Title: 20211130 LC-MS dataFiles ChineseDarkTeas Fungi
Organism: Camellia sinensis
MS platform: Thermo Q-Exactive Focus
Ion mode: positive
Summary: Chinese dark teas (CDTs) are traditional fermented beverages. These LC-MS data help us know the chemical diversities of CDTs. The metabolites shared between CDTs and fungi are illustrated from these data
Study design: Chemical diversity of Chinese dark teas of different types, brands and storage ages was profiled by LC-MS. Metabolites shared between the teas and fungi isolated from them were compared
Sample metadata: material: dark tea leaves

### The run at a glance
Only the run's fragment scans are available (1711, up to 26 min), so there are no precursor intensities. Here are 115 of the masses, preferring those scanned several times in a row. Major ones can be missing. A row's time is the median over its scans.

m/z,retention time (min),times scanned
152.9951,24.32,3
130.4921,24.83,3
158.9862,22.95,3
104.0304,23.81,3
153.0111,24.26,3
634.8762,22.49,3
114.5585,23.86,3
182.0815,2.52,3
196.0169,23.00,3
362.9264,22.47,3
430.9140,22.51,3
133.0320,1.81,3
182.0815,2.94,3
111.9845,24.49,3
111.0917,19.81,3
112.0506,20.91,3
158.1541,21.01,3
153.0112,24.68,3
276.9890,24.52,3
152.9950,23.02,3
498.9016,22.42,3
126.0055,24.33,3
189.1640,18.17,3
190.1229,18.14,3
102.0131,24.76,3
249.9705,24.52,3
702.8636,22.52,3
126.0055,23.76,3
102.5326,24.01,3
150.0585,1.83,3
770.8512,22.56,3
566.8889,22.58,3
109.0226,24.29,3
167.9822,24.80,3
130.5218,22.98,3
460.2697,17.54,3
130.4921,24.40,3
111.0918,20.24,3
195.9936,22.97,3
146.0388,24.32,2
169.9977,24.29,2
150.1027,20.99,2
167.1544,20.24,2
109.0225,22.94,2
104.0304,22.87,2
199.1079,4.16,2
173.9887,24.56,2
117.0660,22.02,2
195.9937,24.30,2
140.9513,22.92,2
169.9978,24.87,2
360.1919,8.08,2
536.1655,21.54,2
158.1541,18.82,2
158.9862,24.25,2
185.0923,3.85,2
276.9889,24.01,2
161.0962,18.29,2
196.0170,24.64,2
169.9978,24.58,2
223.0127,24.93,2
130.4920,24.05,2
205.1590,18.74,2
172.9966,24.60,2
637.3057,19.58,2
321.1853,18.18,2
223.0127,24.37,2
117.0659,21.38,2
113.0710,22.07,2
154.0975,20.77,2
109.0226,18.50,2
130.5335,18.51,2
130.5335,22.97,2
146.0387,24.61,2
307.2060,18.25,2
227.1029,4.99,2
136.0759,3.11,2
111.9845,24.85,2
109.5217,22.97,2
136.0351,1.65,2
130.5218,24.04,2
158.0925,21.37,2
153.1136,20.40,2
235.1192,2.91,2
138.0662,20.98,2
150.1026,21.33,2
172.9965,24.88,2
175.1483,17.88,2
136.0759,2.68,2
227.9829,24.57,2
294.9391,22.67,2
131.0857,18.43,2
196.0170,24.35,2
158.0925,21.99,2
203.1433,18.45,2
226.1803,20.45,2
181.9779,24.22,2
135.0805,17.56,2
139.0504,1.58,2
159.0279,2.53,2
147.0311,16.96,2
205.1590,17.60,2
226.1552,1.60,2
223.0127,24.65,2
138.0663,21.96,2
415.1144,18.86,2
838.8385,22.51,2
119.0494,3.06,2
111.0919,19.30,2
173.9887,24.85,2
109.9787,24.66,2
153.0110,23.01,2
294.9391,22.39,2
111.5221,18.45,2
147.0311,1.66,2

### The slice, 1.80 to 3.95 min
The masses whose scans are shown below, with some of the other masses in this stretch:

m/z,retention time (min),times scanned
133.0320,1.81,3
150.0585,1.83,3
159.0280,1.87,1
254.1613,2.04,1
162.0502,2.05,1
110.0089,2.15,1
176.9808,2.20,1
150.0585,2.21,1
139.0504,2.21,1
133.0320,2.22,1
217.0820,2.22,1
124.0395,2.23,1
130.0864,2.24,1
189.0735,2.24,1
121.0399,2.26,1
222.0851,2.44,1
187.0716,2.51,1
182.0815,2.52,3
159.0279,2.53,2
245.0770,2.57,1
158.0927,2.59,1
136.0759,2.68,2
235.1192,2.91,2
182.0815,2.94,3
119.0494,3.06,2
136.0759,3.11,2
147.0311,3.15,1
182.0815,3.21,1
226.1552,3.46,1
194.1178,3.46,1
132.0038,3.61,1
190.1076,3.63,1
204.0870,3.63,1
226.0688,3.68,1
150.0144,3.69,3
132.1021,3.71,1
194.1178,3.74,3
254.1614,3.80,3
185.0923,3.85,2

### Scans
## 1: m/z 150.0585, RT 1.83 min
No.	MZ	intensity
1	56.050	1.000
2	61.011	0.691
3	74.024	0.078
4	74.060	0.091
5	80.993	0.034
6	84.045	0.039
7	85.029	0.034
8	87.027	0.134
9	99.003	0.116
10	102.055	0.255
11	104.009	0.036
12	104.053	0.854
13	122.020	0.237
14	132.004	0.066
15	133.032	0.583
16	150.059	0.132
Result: C5H11NO2S, seen as [M+H]+. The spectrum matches Methionine, CSCCC(N)C(=O)O (MSI level 2). Compound class: Carboxylic acids and derivatives.
Annotated peaks:
150.059 = C5H12NO2S+ (precursor)
133.032 = C5H9O2S+ (NH3 lost)
104.053 = C4H10NS+ (CH2O2 lost)
102.055 = C4H8NO2+ (CH4S lost)
87.027 = C4H7S+ (CH5NO2 lost)
85.029 = C4H5O2+
84.045 = C4H6NO+
74.060 = C3H8NO+ (C2H4OS lost)
74.024 = C2H4NO2+ (C3H8S lost)
61.011 = C2H5S+ (C3H7NO2 lost)
56.050 = C3H6N+ (C2H6O2S lost)

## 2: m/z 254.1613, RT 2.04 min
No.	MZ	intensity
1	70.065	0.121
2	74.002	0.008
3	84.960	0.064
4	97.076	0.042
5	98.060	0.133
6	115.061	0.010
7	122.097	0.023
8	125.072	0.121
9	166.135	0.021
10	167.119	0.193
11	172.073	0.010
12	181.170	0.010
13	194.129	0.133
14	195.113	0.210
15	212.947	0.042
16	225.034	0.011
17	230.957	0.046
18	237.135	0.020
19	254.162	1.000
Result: The ion is C11H20N5O2+. Confidence 1.00. Class: Carboxylic acids and derivatives.
Annotated peaks:
254.162 = C11H20N5O2+ (precursor)
237.135 = C11H17N4O2+ (NH3 lost)
195.113 = C10H15N2O2+ (CH5N3 lost)
194.129 = C10H16N3O+ (CH4N2O lost)
167.119 = C9H15N2O+ (C2H5N3O lost)
166.135 = C9H16N3+ (C2H4N2O2 lost)
125.072 = C6H9N2O+
122.097 = C8H12N+
98.060 = C5H8NO+
97.076 = C5H9N2+
70.065 = C4H8N+

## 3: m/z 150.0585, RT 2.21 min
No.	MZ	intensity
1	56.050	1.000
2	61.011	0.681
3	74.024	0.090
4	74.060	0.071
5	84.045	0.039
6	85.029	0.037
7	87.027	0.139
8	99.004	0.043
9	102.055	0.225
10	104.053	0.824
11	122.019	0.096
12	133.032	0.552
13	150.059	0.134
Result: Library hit: Methionine; C5H11NO2S; [M+H]+; CSCCC(N)C(=O)O. Belongs to Carboxylic acids and derivatives.
Annotated peaks:
150.059 = C5H12NO2S+ (precursor)
133.032 = C5H9O2S+ (NH3 lost)
104.053 = C4H10NS+ (CH2O2 lost)
102.055 = C4H8NO2+ (CH4S lost)
87.027 = C4H7S+ (CH5NO2 lost)
85.029 = C4H5O2+
84.045 = C4H6NO+
74.060 = C3H8NO+ (C2H4OS lost)
74.024 = C2H4NO2+ (C3H8S lost)
61.011 = C2H5S+ (C3H7NO2 lost)
56.050 = C3H6N+ (C2H6O2S lost)

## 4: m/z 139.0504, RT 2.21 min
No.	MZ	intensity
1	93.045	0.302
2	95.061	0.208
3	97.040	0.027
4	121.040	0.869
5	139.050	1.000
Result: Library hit: Urocanic acid; C6H6N2O2; [M+H]+; O=C(O)C=Cc1cnc[nH]1. Belongs to Organoheterocyclic compounds / Azoles.
Annotated peaks:
139.050 = C6H7N2O2+ (precursor)
121.040 = C6H5N2O+ (H2O lost)
97.040 = C4H5N2O+ (C2H2O lost)
95.061 = C5H7N2+ (CO2 lost)
93.045 = C5H5N2+ (CH2O2 lost)

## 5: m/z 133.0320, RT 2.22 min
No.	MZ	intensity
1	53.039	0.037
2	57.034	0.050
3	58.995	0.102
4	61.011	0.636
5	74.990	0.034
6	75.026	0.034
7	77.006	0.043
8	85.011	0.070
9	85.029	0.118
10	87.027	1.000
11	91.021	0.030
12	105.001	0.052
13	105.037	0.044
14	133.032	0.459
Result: Elutes with scan 3, and the two masses fit one molecule, C5H11NO2S, as [M+H]+ there and [M+H-NH3]+ here. So this ion is probably C5H9O2S+.
Annotated peaks:
133.032 = C5H9O2S+ (precursor)
105.037 = C4H9OS+ (CO lost)
105.001 = C3H5O2S+ (C2H4 lost)
87.027 = C4H7S+ (CH2O2 lost)
85.029 = C4H5O2+ (CH4S lost)
85.011 = C4H5S+ (CH4O2 lost)
77.006 = C2H5OS+ (C3H4O lost)
61.011 = C2H5S+ (C3H4O2 lost)
58.995 = C2H3S+ (C3H6O2 lost)
57.034 = C3H5O+ (C2H4OS lost)

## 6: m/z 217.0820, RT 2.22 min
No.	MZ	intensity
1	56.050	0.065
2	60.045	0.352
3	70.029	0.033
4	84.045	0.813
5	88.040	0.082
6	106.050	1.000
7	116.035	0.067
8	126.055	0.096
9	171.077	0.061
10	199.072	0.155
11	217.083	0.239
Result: Tentatively O=C1CCC(C(=O)NC(CO)C(=O)O)N1 or a related isomer (C8H12N2O5, [M+H]+). Confidence 0.57. Class: Carboxylic acids and derivatives.
Annotated peaks:
217.083 = C8H13N2O5+ (precursor)
199.072 = C8H11N2O4+ (H2O lost)
171.077 = C7H11N2O3+ (CH2O2 lost)
126.055 = C6H8NO2+ (C2H5NO3 lost)
116.035 = C4H6NO3+
106.050 = C3H8NO3+
88.040 = C3H6NO2+
84.045 = C4H6NO+
60.045 = C2H6NO+
56.050 = C3H6N+

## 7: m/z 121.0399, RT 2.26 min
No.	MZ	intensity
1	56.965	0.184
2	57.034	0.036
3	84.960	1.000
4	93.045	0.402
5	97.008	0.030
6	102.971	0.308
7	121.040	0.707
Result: Ion formula probably C6H5N2O+. Some main peaks are unassigned, so the spectrum may be mixed.

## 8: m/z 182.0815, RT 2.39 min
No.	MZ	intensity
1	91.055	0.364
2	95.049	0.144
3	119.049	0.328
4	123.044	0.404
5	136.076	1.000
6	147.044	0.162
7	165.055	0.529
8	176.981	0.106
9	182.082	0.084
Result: C9H11NO3, seen as [M+H]+. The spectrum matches Tyrosine, NC(Cc1ccc(O)cc1)C(=O)O (MSI level 2). (Carboxylic acids and derivatives).
Annotated peaks:
182.082 = C9H12NO3+ (precursor)
165.055 = C9H9O3+ (NH3 lost)
147.044 = C9H7O2+ (H2O + NH3 lost)
136.076 = C8H10NO+ (CH2O2 lost)
123.044 = C7H7O2+ (C2H5NO lost)
119.049 = C8H7O+ (CH5NO2 lost)
95.049 = C6H7O+ (C3H5NO2 lost)
91.055 = C7H7+ (C2H5NO3 lost)

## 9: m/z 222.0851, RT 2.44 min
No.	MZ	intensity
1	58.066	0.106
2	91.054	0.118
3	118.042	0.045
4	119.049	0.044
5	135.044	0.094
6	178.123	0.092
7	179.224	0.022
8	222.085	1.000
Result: By mass alone: 58.066 C3H8N+. Formula candidates: C8H13N3NaO3+ 0.08. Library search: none.

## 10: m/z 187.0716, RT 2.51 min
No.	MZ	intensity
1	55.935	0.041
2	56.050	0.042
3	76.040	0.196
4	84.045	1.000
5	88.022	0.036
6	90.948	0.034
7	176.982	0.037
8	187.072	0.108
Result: Ion formula probably C7H11N2O4+. The call may need more than this one scan. Confidence 0.84.
Annotated peaks:
187.072 = C7H11N2O4+ (precursor)
84.045 = C4H6NO+
76.040 = C2H6NO2+
56.050 = C3H6N+
Chance of each structure:
0.20 NC(CCC(=O)O)C(=O)NCC(=O)O as [M+H-H2O]+
0.13 Pyroglutamylglycine, O=C(O)CNC(=O)C1CCC(O)=N1 as [M+H]+
0.67 something else

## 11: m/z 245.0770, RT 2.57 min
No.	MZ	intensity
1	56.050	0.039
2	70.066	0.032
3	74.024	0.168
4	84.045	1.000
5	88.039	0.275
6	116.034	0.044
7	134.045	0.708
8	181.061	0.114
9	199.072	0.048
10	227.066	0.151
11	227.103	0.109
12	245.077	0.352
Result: Tentatively PyroGlu-Asp, O=C(O)CC(NC(=O)C1CCC(=O)N1)C(=O)O or a related isomer (C9H12N2O6, [M+H]+). Confidence 0.66.
Annotated peaks:
245.077 = C9H13N2O6+ (precursor)
227.066 = C9H11N2O5+ (H2O lost)
199.072 = C8H11N2O4+ (CH2O2 lost)
181.061 = C8H9N2O3+ (CH2O2 + H2O lost)
134.045 = C4H8NO4+
116.034 = C4H6NO3+
88.039 = C3H6NO2+
84.045 = C4H6NO+
74.024 = C2H4NO2+

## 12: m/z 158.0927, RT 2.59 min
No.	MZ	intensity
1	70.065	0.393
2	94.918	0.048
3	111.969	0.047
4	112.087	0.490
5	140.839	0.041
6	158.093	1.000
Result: Likely formula C6H11N3O2 ([M+H]+, ion C6H12N3O2+). Confidence 0.90. Class: Carboxylic acids and derivatives.
Annotated peaks:
158.093 = C6H12N3O2+ (precursor)
112.087 = C5H10N3+ (CH2O2 lost)
70.065 = C4H8N+ (C2H4N2O2 lost)
Chance of each structure for C6H11N3O2 [M+H]+:
0.07 4,6-dimethyl-1,2,5-triazepane-3,7-dione, CC1NC(C)C(O)=NN=C1O
0.03 2-(1,2-dihydrotriazol-3-yl)butanoic acid, CCC(C(=O)O)N1C=CNN1
0.03 2-(2-amino-4,5-dihydroimidazol-1-yl)propanoic acid, CC(C(=O)O)N1CCN=C1N
0.87 something else

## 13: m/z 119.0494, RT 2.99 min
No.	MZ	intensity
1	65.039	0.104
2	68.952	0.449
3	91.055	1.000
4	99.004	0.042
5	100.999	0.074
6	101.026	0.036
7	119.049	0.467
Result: The ion is C8H7O+. Possibly formed in the source. Confidence 0.99.
Annotated peaks:
119.049 = C8H7O+ (precursor)
91.055 = C7H7+ (CO lost)
65.039 = C5H5+ (C3H2O lost)

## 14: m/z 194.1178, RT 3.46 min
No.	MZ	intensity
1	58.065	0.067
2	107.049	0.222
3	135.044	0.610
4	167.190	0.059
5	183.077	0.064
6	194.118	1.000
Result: Likely formula C11H15NO2 ([M+H]+, ion C11H16NO2+). Confidence 0.97.
Annotated peaks:
194.118 = C11H16NO2+ (precursor)
135.044 = C8H7O2+ (C3H9N lost)
107.049 = C7H7O+ (C4H9NO lost)
58.065 = C3H8N+
Chance of each structure for C11H15NO2 [M+H]+:
0.38 Butyl 4-aminobenzoate, CCCCOC(=O)c1ccc(N)cc1
0.14 pentyl pyridine-4-carboxylate, CCCCCOC(=O)c1ccncc1
0.48 something else

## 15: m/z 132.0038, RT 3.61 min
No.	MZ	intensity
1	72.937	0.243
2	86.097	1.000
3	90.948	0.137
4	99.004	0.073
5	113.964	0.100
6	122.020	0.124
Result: Likely inorganic or metal-containing ion. A better scan would help confirm this. Confidence 0.78.

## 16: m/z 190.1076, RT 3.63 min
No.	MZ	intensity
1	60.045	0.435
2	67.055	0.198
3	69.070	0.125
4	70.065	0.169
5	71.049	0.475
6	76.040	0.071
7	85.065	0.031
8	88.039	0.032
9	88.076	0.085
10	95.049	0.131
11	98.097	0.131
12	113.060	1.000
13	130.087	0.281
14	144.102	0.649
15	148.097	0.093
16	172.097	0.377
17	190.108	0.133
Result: The ion is C8H16NO4+. Confidence 0.99.
Annotated peaks:
190.108 = C8H16NO4+ (precursor)
172.097 = C8H14NO3+ (H2O lost)
148.097 = C6H14NO3+ (C2H2O lost)
144.102 = C7H14NO2+ (CH2O2 lost)
130.087 = C6H12NO2+ (C2H4O2 lost)
113.060 = C6H9O2+ (C2H7NO2 lost)
98.097 = C6H12N+ (C2H4O4 lost)
95.049 = C6H7O+
88.076 = C4H10NO+
76.040 = C2H6NO2+
71.049 = C4H7O+
70.065 = C4H8N+
69.070 = C5H9+
67.055 = C5H7+
60.045 = C2H6NO+

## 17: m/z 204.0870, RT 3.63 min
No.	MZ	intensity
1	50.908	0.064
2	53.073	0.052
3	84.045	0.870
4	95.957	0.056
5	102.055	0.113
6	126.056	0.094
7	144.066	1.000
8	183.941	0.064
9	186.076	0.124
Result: The ion is C8H14NO5+. Confidence 1.00.
Annotated peaks:
186.076 = C8H12NO4+ (H2O lost)
144.066 = C6H10NO3+ (C2H4O2 lost)
126.056 = C6H8NO2+ (C2H6O3 lost)
102.055 = C4H8NO2+
84.045 = C4H6NO+

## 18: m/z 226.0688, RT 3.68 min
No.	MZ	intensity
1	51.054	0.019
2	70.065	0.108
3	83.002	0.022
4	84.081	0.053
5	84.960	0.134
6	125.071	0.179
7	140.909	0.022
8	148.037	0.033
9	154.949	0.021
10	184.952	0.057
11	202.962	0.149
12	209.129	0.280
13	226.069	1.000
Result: The ion is C8H13NNaO5+. Another ion of the same compound would help confirm this.

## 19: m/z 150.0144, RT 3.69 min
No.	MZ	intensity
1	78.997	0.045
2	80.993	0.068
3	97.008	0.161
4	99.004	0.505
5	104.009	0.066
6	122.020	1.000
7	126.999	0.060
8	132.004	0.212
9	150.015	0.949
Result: Mass differences fit H2O to 132.004, CO to 122.020. No formula scored well. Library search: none.

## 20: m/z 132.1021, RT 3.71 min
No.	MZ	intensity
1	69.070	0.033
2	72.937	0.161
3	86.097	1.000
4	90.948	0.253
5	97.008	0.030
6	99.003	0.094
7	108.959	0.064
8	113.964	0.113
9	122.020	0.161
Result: Likely formula C6H13NO2 ([M+H]+, ion C6H14NO2+). Confidence 0.98. Class: Carboxylic acids and derivatives.
Annotated peaks:
86.097 = C5H12N+ (CH2O2 lost)
Chance of each structure for C6H13NO2 [M+H]+:
0.29 Leucine, CC(C)CC(N)C(=O)O
0.12 Isoleucine, CCC(C)C(N)C(=O)O
0.05 Norleucine, CCCCC(N)C(=O)O
0.54 something else

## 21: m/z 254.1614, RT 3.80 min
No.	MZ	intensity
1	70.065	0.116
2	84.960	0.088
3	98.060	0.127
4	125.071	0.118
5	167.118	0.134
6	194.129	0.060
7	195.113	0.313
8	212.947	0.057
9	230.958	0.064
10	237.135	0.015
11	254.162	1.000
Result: Tentatively Verpacamide A, NC(N)=NCCCC1NC(=O)C2CCCN2C1=O or a related isomer (C11H19N5O2, [M+H]+). Confidence 0.64. Class: Carboxylic acids and derivatives.
Annotated peaks:
254.162 = C11H20N5O2+ (precursor)
237.135 = C11H17N4O2+ (NH3 lost)
195.113 = C10H15N2O2+ (CH5N3 lost)
194.129 = C10H16N3O+ (CH4N2O lost)
167.118 = C9H15N2O+ (C2H5N3O lost)
125.071 = C6H9N2O+
98.060 = C5H8NO+
70.065 = C4H8N+

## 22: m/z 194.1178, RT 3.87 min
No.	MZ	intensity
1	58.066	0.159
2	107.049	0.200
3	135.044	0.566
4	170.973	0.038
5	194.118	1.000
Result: Likely formula C11H16NO2 ([M]+, ion C11H16NO2+). Confidence 0.87.
Annotated peaks:
194.118 = C11H16NO2+ (precursor)
135.044 = C8H7O2+ (C3H9N lost)
107.049 = C7H7O+ (C4H9NO lost)
58.066 = C3H8N+
Chance of each structure for C11H16NO2 [M]+:
0.52 (4-carboxyphenyl)methyl-trimethylazanium, C[N+](C)(C)Cc1ccc(C(=O)O)cc1
0.06 (3-carboxyphenyl)methyl-trimethylazanium, C[N+](C)(C)Cc1cccc(C(=O)O)c1
0.42 something else

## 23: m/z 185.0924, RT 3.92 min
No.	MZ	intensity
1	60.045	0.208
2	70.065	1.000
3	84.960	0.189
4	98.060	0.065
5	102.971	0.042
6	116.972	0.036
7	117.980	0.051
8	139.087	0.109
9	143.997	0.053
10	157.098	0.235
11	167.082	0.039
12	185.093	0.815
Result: The ion is C8H13N2O3+. Confidence 0.98. Class: Carboxylic acids and derivatives. A better scan would help confirm this.
Annotated peaks:
185.093 = C8H13N2O3+ (precursor)
157.098 = C7H13N2O2+ (CO lost)
139.087 = C7H11N2O+ (CH2O2 lost)
98.060 = C5H8NO+ (C3H5NO2 lost)
70.065 = C4H8N+
60.045 = C2H6NO+
Chance of each structure for C8H12N2O3 [M+H]+:
0.43 O=C1NC(CO)C(=O)N2CCCC12
0.57 something else

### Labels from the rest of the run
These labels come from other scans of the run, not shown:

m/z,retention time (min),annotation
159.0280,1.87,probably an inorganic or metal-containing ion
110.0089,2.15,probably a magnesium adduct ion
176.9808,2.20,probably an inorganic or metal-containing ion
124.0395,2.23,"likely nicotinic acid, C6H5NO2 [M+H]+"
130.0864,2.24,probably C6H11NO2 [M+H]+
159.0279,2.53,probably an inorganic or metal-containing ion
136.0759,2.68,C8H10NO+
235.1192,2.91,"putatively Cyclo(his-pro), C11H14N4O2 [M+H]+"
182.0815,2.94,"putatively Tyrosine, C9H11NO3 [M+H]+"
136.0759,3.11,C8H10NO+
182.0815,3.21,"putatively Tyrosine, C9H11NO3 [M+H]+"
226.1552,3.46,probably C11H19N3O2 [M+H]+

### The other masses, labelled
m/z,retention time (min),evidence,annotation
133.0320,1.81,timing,probably [M+H-NH3]+ of the molecule that gives 150.0585 (putatively Methionine)
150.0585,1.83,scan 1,"putatively Methionine, C5H11NO2S [M+H]+"
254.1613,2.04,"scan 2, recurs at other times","C11H20N5O2+ (perhaps background, or a peak's tail)"
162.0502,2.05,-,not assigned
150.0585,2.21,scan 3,"putatively Methionine, C5H11NO2S [M+H]+"
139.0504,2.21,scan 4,"putatively Urocanic acid, C6H6N2O2 [M+H]+"
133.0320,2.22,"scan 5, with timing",probably [M+H-NH3]+ of the molecule that gives 150.0585 (putatively Methionine)
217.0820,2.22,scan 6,"tentatively O=C1CCC(C(=O)NC(CO)C(=O)O)N1 or an isomer, C8H12N2O5 [M+H]+"
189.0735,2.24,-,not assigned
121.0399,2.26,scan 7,tentatively C6H5N2O+ (the spectrum may be mixed)
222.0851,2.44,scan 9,not assigned
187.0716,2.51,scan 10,tentatively C7H11N2O4+
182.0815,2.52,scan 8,"putatively Tyrosine, C9H11NO3 [M+H]+"
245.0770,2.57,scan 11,"tentatively PyroGlu-Asp or an isomer, C9H12N2O6 [M+H]+"
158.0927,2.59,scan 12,probably C6H11N3O2 [M+H]+
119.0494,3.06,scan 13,C8H7O+
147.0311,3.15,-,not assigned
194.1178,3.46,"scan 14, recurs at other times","probably C11H15NO2 [M+H]+ (perhaps background, or a peak's tail)"
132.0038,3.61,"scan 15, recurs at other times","probably an inorganic or metal-containing ion (perhaps background, or a peak's tail)"
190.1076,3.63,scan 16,C8H16NO4+
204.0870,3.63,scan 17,C8H14NO5+
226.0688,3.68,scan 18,probably C8H13NNaO5+
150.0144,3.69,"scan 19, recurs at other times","not assigned (perhaps background, or a peak's tail)"
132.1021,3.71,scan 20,probably C6H13NO2 [M+H]+
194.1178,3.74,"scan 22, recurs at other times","probably C11H16NO2 [M]+ (perhaps background, or a peak's tail)"
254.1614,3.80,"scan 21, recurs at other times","tentatively Verpacamide A or an isomer, C11H19N5O2 [M+H]+ (perhaps background, or a peak's tail)"
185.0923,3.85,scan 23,probably C8H13N2O3+

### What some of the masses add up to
- At 1.83 min, 2 masses probably come from one molecule, putatively Methionine (C5H11NO2S): 150.0585 [M+H]+ and 133.0320 [M+H-NH3]+.
- At 2.21 min, 2 masses probably come from one molecule, putatively Methionine (C5H11NO2S): 150.0585 [M+H]+ and 133.0320 [M+H-NH3]+.